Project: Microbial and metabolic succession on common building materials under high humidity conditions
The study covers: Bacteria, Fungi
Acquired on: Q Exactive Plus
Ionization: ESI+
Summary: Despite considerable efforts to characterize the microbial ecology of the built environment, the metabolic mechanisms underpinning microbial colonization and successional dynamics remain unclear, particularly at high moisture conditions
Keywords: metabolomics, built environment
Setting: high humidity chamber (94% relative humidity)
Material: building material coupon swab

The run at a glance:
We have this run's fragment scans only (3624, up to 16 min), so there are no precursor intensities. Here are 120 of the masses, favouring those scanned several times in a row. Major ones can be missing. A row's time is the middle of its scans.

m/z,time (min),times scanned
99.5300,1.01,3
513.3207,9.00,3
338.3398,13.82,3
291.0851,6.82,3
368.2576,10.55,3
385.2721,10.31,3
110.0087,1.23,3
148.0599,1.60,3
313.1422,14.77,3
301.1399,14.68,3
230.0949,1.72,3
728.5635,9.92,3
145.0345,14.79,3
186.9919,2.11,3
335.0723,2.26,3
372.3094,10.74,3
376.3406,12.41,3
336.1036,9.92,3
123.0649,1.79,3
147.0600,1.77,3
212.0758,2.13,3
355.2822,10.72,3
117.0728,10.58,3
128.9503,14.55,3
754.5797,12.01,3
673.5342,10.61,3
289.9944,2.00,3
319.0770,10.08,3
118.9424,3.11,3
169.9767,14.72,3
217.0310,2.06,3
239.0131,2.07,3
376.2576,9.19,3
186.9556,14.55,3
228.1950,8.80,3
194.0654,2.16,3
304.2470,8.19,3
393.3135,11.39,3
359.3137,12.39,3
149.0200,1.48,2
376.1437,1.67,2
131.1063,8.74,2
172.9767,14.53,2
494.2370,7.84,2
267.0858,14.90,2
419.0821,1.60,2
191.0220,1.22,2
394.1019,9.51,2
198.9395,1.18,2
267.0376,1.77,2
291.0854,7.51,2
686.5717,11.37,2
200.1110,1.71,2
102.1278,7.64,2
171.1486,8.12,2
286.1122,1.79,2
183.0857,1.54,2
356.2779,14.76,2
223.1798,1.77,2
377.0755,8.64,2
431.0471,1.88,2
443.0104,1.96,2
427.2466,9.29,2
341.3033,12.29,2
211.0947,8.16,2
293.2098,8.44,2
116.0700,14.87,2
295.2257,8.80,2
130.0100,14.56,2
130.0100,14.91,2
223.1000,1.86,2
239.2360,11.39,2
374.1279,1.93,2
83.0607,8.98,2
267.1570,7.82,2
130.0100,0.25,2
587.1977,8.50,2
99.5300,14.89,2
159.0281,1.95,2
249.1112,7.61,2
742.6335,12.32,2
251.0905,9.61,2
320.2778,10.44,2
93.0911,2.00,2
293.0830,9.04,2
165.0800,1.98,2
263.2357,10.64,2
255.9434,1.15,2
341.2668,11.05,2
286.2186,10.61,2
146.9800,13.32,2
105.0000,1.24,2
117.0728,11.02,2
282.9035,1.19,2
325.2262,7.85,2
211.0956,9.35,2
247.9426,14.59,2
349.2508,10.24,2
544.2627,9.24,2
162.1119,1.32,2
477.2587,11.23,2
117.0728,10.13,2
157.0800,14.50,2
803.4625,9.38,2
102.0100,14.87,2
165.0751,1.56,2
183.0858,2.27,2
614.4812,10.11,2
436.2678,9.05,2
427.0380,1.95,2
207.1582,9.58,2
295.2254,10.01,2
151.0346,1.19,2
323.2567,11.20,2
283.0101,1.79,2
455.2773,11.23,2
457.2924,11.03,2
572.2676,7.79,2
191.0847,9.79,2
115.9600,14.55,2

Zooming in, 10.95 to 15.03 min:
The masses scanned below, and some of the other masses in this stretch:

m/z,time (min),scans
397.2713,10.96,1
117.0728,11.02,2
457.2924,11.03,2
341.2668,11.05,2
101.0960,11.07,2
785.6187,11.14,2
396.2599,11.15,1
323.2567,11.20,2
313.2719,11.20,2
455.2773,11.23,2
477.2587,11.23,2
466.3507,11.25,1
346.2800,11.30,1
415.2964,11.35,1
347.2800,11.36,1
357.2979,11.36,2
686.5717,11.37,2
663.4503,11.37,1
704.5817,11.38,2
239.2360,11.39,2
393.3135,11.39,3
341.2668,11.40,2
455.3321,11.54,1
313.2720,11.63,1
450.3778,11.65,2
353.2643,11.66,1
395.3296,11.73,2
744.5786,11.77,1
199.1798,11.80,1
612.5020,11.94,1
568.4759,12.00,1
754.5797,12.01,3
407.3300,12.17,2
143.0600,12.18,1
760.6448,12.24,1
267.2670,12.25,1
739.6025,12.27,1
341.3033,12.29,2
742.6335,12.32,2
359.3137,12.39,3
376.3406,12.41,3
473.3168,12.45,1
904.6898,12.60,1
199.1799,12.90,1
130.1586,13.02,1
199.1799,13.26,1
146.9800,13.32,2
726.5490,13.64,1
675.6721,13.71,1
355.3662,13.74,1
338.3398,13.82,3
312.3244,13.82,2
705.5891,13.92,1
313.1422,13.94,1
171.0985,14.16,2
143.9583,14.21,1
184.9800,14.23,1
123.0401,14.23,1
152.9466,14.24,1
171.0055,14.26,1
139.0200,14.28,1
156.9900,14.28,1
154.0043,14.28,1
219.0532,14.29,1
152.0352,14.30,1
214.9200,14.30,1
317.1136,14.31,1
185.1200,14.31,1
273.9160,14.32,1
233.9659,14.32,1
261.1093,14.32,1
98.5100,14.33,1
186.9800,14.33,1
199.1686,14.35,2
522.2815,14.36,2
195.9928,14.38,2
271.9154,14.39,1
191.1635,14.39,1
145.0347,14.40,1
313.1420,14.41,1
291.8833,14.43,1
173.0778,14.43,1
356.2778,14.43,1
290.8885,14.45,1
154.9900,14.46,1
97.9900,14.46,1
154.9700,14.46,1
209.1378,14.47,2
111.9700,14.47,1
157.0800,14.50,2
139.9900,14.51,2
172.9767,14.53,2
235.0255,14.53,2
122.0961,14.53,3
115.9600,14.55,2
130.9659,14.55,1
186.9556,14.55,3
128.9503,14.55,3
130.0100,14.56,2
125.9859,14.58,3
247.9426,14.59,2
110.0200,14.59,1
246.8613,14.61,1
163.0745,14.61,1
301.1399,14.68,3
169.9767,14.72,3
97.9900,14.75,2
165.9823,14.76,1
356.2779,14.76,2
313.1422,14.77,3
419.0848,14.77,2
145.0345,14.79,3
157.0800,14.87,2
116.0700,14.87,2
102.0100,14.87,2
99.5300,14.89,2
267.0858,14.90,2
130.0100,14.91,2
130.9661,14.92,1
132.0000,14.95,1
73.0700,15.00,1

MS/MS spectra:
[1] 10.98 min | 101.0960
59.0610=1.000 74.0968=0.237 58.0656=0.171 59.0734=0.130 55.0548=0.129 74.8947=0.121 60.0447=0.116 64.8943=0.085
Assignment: Best ion formula, uncertain: C6H13O+. This scan alone may not settle the call. Some main peaks are unassigned, so the spectrum may be mixed.

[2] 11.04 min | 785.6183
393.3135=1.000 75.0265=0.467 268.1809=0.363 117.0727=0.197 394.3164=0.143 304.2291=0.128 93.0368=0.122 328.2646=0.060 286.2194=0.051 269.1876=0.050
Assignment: Best ion formula, uncertain: C56H81O2+. This scan alone may not settle the call.
Peak assignments: 393.3135 C28H41O+; 268.1809 C19H24O+•

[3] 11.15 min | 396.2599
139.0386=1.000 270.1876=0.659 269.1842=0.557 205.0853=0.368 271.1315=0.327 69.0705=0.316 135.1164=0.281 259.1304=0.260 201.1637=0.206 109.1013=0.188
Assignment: Best ion formula, uncertain: C26H35O3+. The selected precursor is its M+1 isotope peak.

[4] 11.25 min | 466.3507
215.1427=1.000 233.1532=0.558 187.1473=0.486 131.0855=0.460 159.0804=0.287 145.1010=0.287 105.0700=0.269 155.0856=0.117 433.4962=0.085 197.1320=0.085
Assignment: Best ion formula, uncertain: C27H48NO5+.
Peak assignments: 233.1532 C15H21O2+; 215.1427 C15H19O+; 197.1320 C15H17+; 187.1473 C14H19+; 159.0804 C11H11O+; 155.0856 C12H11+; 145.1010 C11H13+; 131.0855 C10H11+; 105.0700 C8H9+

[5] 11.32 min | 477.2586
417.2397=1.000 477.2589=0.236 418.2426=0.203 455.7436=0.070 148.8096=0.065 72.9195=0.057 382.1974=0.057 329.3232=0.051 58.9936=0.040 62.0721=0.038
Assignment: Best ion formula, uncertain: C28H38NaO5+.
Peak assignments: 477.2589 precursor; 417.2397 C26H34NaO3+ (loss of C2H4O2)

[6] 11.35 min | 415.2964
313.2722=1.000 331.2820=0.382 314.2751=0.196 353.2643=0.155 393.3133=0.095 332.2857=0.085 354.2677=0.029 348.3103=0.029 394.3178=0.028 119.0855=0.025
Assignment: Ion formula C28H40NaO+; adduct and structure open. This ion alone may not settle the call. Some main peaks are unassigned, so the spectrum may be mixed.

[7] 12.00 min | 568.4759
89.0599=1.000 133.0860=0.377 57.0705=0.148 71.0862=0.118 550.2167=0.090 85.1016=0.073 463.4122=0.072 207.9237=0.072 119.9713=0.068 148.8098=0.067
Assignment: [M+NH4]+ of C30H62O8; a weak lead is CCCCCCCCCCCCCCCCOCCOCCOCCOCCOCCOCCOCCO or something close to it. Class: Organooxygen compounds.
Peak assignments: 85.1016 C6H13+; 71.0862 C5H11+; 57.0705 C4H9+

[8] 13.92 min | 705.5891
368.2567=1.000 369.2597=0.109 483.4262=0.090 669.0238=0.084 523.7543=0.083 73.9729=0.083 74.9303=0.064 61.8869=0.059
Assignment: Best ion formula, uncertain: C39H82N2O6P+.

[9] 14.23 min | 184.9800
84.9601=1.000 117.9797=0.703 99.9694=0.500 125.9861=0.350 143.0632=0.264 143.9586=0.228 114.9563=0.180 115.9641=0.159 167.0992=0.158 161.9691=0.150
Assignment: Likely inorganic or metal-containing ion.

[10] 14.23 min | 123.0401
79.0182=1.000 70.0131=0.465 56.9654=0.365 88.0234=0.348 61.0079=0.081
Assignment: Probably not a sample metabolite as such: magnesium adduct ion, MgC4H7N2O+.

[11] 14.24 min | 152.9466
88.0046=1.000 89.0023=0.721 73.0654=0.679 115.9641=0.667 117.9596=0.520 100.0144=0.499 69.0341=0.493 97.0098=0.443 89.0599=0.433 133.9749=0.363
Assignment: No confident match or formula.

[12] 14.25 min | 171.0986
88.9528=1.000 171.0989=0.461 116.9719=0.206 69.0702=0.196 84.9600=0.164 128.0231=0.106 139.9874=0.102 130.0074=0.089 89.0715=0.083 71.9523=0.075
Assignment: Ion formula C7H16NaO3+; adduct and structure open. This ion alone may not settle the call. Some main peaks are unassigned, so the spectrum may be mixed.

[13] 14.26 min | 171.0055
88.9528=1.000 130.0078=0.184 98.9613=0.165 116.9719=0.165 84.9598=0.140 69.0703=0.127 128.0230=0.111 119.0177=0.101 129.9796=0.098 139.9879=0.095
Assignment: Best ion formula, uncertain: C8H4NaO3+. This ion alone may not settle the call. Some main peaks are unassigned, so the spectrum may be mixed.

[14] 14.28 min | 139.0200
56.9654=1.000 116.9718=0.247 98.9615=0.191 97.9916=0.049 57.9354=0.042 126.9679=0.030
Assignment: Likely inorganic or metal-containing ion.

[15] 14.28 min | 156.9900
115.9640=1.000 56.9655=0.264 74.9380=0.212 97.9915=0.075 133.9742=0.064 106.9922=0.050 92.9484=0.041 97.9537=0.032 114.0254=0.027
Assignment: Likely inorganic or metal-containing ion.

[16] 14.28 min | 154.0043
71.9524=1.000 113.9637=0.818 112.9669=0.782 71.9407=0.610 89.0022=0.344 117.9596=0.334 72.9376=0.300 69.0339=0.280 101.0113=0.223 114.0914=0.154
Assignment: Not annotated.

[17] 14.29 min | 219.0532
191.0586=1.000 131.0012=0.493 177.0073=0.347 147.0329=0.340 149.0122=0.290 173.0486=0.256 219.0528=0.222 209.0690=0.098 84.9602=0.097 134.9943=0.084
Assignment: Probably not a sample metabolite as such: calcium adduct ion, CaC7H15O5+.

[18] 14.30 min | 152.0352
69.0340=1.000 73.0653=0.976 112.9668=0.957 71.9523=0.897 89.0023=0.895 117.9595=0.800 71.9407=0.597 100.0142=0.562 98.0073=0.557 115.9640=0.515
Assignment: Fragments with one fitting formula: 73.0653 C4H9O+, 69.0340 C4H5O+.

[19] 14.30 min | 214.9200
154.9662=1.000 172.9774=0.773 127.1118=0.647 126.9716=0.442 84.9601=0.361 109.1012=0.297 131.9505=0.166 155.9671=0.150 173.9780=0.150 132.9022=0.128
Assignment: Likely inorganic or metal-containing ion.

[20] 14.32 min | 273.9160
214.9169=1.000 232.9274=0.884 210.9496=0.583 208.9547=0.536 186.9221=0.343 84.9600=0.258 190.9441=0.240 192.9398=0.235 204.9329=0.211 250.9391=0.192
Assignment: Likely inorganic or metal-containing ion.

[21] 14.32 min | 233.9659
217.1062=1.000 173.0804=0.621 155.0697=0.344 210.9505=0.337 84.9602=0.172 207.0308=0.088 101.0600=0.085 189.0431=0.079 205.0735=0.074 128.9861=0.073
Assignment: No annotation.

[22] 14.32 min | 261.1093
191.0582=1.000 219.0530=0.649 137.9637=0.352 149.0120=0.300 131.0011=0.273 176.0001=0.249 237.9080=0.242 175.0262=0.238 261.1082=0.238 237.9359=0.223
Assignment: Ion formula C13H18NaO4+; adduct and structure open. This ion alone may not settle the call. Some main peaks are unassigned, so the spectrum may be mixed.

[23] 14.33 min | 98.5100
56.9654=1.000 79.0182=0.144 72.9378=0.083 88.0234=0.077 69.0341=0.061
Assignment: No annotation.

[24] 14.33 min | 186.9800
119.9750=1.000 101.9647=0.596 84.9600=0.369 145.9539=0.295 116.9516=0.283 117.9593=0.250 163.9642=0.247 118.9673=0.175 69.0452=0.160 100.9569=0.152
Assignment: Likely inorganic or metal-containing ion.

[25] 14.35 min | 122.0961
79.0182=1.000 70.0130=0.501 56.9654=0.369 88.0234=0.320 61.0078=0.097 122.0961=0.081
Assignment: Best ion formula, uncertain: C8H12N+. The call may need more than this one scan. Some main peaks are unassigned, so the spectrum may be mixed.

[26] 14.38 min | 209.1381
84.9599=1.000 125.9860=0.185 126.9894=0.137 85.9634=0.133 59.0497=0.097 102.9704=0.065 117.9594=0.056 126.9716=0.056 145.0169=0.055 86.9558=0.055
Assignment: Ion formula C9H21O5+; adduct and structure open. Some main peaks are unassigned, so the spectrum may be mixed.

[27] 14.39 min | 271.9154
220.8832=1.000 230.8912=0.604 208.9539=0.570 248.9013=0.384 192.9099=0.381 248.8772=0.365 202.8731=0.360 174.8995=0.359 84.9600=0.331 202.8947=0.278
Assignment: Likely inorganic or metal-containing ion.

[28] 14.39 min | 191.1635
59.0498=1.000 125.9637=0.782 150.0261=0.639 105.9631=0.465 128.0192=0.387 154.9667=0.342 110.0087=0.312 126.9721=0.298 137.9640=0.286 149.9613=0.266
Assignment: Ion formula C10H23O3+; adduct and structure open. This scan alone may not settle the call. Some main peaks are unassigned, so the spectrum may be mixed.

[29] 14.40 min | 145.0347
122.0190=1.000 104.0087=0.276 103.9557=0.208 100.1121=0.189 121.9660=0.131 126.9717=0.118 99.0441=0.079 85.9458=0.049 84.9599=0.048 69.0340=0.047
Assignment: No annotation.

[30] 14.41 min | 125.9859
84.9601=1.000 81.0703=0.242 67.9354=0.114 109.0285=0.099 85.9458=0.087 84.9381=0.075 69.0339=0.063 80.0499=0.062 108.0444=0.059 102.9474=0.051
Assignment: No confident match or formula.

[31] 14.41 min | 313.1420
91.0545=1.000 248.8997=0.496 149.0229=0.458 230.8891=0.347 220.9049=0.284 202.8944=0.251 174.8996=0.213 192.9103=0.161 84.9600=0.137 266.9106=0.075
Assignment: [M+H]+ of C19H20O4; a weak lead is Benzyl butyl phthalate, CCCCOC(=O)c1ccccc1C(=O)OCc1ccccc1 or something close to it. Some main peaks are unassigned, so the spectrum may be mixed.

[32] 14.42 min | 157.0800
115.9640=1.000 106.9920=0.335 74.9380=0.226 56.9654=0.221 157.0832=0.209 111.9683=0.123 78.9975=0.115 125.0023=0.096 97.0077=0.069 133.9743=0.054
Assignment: Likely inorganic or metal-containing ion. This scan alone may not settle the call.

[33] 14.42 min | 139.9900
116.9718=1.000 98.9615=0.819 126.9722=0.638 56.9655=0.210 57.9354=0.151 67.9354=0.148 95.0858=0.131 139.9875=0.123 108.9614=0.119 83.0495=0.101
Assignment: Likely inorganic or metal-containing ion. This scan alone may not settle the call.

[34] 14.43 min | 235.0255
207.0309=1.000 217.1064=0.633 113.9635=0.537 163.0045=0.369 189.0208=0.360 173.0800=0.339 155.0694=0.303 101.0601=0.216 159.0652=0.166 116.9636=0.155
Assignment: Probably not a sample metabolite as such: iron adduct ion, FeC7H15O5+.

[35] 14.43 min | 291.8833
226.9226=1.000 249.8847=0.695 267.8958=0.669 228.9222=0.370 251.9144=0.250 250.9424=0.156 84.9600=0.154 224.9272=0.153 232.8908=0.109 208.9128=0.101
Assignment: Likely inorganic or metal-containing ion.

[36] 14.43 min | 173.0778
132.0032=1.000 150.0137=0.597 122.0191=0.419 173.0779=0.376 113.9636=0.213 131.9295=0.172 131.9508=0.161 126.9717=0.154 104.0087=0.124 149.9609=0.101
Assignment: Ion formula C6H14NaO4+; adduct and structure open. This ion alone may not settle the call. Some main peaks are unassigned, so the spectrum may be mixed.

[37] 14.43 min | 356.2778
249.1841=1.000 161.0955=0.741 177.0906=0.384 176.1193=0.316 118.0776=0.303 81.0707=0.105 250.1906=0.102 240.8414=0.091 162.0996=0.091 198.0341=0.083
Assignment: Likely formula C20H34O4 ([M+NH4]+, ion C20H38NO4+).
Possible structures for C20H34O4 [M+NH4]+ (probability): 1,4-bis(2-tert-butylperoxypropan-2-yl)benzene, CC(C)(C)OOC(C)(C)c1ccc(C(C)(C)OOC(C)(C)C)cc1: 0.51; none of these: 0.49
Peak assignments: 177.0906 C11H13O2+; 176.1193 C12H16O+•; 161.0955 C11H13O+; 118.0776 C9H10+•; 81.0707 C6H9+

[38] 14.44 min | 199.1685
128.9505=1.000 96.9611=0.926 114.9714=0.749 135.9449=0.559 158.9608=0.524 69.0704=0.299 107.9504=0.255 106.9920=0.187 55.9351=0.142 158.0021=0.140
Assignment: Best ion formula, uncertain: C12H23O2+. Some main peaks are unassigned, so the spectrum may be mixed.

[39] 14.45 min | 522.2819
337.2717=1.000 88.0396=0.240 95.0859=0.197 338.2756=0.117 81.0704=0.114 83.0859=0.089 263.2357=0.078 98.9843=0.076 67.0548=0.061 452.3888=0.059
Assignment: Likely the lipid LPS 18:2 (C24H44NO9P, [M+H]+).
Peak assignments: 337.2717 C21H37O3+; 263.2357 C18H31O+; 98.9843 H4O4P+; 95.0859 C7H11+; 88.0396 C3H6NO2+; 83.0859 C6H11+; 81.0704 C6H9+; 67.0548 C5H7+

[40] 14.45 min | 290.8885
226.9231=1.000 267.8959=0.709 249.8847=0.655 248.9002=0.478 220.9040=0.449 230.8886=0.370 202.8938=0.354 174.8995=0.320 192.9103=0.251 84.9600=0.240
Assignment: Likely inorganic or metal-containing ion.

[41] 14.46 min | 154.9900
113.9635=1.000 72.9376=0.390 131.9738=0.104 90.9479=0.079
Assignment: Likely inorganic or metal-containing ion.

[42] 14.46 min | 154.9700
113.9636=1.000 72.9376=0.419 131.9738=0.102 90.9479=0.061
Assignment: Likely inorganic or metal-containing ion.

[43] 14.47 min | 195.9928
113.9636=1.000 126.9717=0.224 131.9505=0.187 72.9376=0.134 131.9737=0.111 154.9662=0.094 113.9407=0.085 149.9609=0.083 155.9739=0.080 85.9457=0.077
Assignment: Likely inorganic or metal-containing ion.

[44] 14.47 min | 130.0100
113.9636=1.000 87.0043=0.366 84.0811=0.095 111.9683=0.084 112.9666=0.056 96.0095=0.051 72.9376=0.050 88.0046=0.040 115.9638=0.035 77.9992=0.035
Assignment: Losses from the precursor: HNCO to 87.0043.

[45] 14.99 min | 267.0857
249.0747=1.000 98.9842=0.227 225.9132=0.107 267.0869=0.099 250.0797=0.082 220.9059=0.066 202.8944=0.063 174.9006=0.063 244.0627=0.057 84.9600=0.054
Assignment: Losses from the precursor: H2O to 249.0747. Ranked ion formulas (unconfirmed): C13H15O6+, score 0.85. If right, neutral C13H14O6, [M+H]+.

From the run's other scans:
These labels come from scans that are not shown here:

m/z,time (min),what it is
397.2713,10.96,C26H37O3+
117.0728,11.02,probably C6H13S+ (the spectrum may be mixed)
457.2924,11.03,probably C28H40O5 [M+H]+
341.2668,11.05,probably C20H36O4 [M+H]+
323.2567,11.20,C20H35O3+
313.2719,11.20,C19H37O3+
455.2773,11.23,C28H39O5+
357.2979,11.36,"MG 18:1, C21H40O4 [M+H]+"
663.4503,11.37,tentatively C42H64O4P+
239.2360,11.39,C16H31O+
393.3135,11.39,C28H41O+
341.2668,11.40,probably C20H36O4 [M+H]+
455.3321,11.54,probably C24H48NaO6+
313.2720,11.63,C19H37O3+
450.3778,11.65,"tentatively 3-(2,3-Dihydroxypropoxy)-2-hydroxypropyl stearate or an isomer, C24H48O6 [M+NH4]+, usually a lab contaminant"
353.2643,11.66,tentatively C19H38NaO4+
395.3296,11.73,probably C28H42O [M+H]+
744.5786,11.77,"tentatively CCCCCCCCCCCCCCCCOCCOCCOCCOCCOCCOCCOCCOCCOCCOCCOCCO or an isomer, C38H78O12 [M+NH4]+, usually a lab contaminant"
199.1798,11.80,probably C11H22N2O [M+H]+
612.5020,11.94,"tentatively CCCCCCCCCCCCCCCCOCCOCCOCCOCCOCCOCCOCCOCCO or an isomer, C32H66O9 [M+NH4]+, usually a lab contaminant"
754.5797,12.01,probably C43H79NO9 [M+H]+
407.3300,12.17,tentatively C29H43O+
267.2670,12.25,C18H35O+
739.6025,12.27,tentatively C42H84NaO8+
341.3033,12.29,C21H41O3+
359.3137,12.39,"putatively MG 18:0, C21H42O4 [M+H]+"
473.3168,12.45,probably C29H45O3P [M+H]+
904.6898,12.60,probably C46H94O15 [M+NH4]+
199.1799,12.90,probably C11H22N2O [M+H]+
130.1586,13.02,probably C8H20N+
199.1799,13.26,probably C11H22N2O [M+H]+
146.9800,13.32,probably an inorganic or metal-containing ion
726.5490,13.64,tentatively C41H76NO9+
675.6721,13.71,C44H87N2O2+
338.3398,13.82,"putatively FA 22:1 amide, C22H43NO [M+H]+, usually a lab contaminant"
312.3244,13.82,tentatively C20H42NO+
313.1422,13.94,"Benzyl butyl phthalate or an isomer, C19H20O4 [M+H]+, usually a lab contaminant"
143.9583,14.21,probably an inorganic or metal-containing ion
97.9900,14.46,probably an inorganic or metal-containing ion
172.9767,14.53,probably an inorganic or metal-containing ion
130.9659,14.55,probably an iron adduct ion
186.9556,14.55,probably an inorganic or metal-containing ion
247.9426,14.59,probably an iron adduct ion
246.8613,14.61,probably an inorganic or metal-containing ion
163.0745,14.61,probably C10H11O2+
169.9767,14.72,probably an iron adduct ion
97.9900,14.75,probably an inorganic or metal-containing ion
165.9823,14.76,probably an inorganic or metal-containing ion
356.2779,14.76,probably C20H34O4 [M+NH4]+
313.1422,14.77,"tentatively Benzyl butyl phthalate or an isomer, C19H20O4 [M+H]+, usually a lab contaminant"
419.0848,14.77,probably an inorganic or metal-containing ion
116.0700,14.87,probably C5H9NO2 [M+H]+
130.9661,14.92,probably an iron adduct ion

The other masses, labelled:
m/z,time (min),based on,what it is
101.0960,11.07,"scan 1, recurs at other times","tentatively C6H13O+ (the spectrum may be mixed) (perhaps background, or a peak's tail)"
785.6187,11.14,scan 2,tentatively C56H81O2+
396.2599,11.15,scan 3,perhaps an isotope peak of C26H35O3+
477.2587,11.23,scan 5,tentatively C28H38NaO5+
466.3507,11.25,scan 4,tentatively C27H48NO5+
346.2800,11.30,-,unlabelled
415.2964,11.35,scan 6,probably C28H40NaO+ (the spectrum may be mixed)
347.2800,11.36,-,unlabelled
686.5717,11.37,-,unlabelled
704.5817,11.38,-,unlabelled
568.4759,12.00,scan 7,"tentatively CCCCCCCCCCCCCCCCOCCOCCOCCOCCOCCOCCOCCO or an isomer, C30H62O8 [M+NH4]+, usually a lab contaminant"
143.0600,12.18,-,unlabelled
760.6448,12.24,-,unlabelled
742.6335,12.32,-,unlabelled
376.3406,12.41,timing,probably [M+NH4]+ of the molecule that gives 359.3137 (putatively MG 18:0)
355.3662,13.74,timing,"probably [M+NH4]+ of the molecule that gives 338.3398 (putatively FA 22:1 amide), usually a lab contaminant"
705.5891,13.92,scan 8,tentatively C39H82N2O6P+
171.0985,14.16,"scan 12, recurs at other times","probably C7H16NaO3+ (the spectrum may be mixed) (perhaps background, or a peak's tail)"
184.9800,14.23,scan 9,probably an inorganic or metal-containing ion
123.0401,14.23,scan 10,probably a magnesium adduct ion
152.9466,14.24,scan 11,unlabelled
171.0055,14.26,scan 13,tentatively C8H4NaO3+ (the spectrum may be mixed)
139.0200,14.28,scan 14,probably an inorganic or metal-containing ion
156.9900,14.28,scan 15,probably an inorganic or metal-containing ion
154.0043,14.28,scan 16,unlabelled
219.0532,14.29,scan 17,probably a calcium adduct ion
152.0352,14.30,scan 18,unlabelled
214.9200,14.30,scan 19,probably an inorganic or metal-containing ion
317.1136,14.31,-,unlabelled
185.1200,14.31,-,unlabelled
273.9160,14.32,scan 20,probably an inorganic or metal-containing ion
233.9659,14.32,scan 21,unlabelled
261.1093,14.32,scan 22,probably C13H18NaO4+ (the spectrum may be mixed)
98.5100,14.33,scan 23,unlabelled
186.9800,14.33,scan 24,probably an inorganic or metal-containing ion
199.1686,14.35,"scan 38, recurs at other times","tentatively C12H23O2+ (the spectrum may be mixed) (perhaps background, or a peak's tail)"
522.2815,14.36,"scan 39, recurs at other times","likely LPS 18:2, C24H44NO9P [M+H]+ (perhaps background, or a peak's tail)"
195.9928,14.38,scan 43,probably an inorganic or metal-containing ion
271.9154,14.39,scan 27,probably an inorganic or metal-containing ion
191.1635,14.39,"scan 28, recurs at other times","probably C10H23O3+ (the spectrum may be mixed) (perhaps background, or a peak's tail)"
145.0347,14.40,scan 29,unlabelled
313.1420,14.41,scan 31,"tentatively Benzyl butyl phthalate or an isomer, C19H20O4 [M+H]+ (the spectrum may be mixed), usually a lab contaminant"
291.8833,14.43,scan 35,probably an inorganic or metal-containing ion
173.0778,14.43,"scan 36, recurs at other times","probably C6H14NaO4+ (the spectrum may be mixed) (perhaps background, or a peak's tail)"
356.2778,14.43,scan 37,probably C20H34O4 [M+NH4]+
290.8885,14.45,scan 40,probably an inorganic or metal-containing ion
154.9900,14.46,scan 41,probably an inorganic or metal-containing ion
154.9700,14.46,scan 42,probably an inorganic or metal-containing ion
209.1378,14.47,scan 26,probably C9H21O5+ (the spectrum may be mixed)
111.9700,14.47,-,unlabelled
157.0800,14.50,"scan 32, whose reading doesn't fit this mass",unlabelled
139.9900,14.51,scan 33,probably an inorganic or metal-containing ion
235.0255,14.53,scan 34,probably an iron adduct ion
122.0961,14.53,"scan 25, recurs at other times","tentatively C8H12N+ (the spectrum may be mixed) (perhaps background, or a peak's tail)"
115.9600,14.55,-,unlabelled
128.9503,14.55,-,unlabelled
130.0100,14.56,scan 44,unlabelled
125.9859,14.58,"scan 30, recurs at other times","unlabelled (perhaps background, or a peak's tail)"
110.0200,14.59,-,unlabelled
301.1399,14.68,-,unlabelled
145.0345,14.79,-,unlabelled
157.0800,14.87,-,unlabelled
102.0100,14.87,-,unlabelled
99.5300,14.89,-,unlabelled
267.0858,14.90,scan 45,unlabelled
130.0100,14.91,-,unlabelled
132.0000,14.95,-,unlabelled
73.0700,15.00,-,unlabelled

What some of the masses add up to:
- At 12.39 min, 2 masses probably come from one molecule, putatively MG 18:0 (C21H42O4): 359.3137 [M+H]+ and 376.3406 [M+NH4]+.
- At 13.82 min, 2 masses probably come from one molecule, putatively FA 22:1 amide (C22H43NO), usually a lab contaminant: 338.3398 [M+H]+ and 355.3662 [M+NH4]+.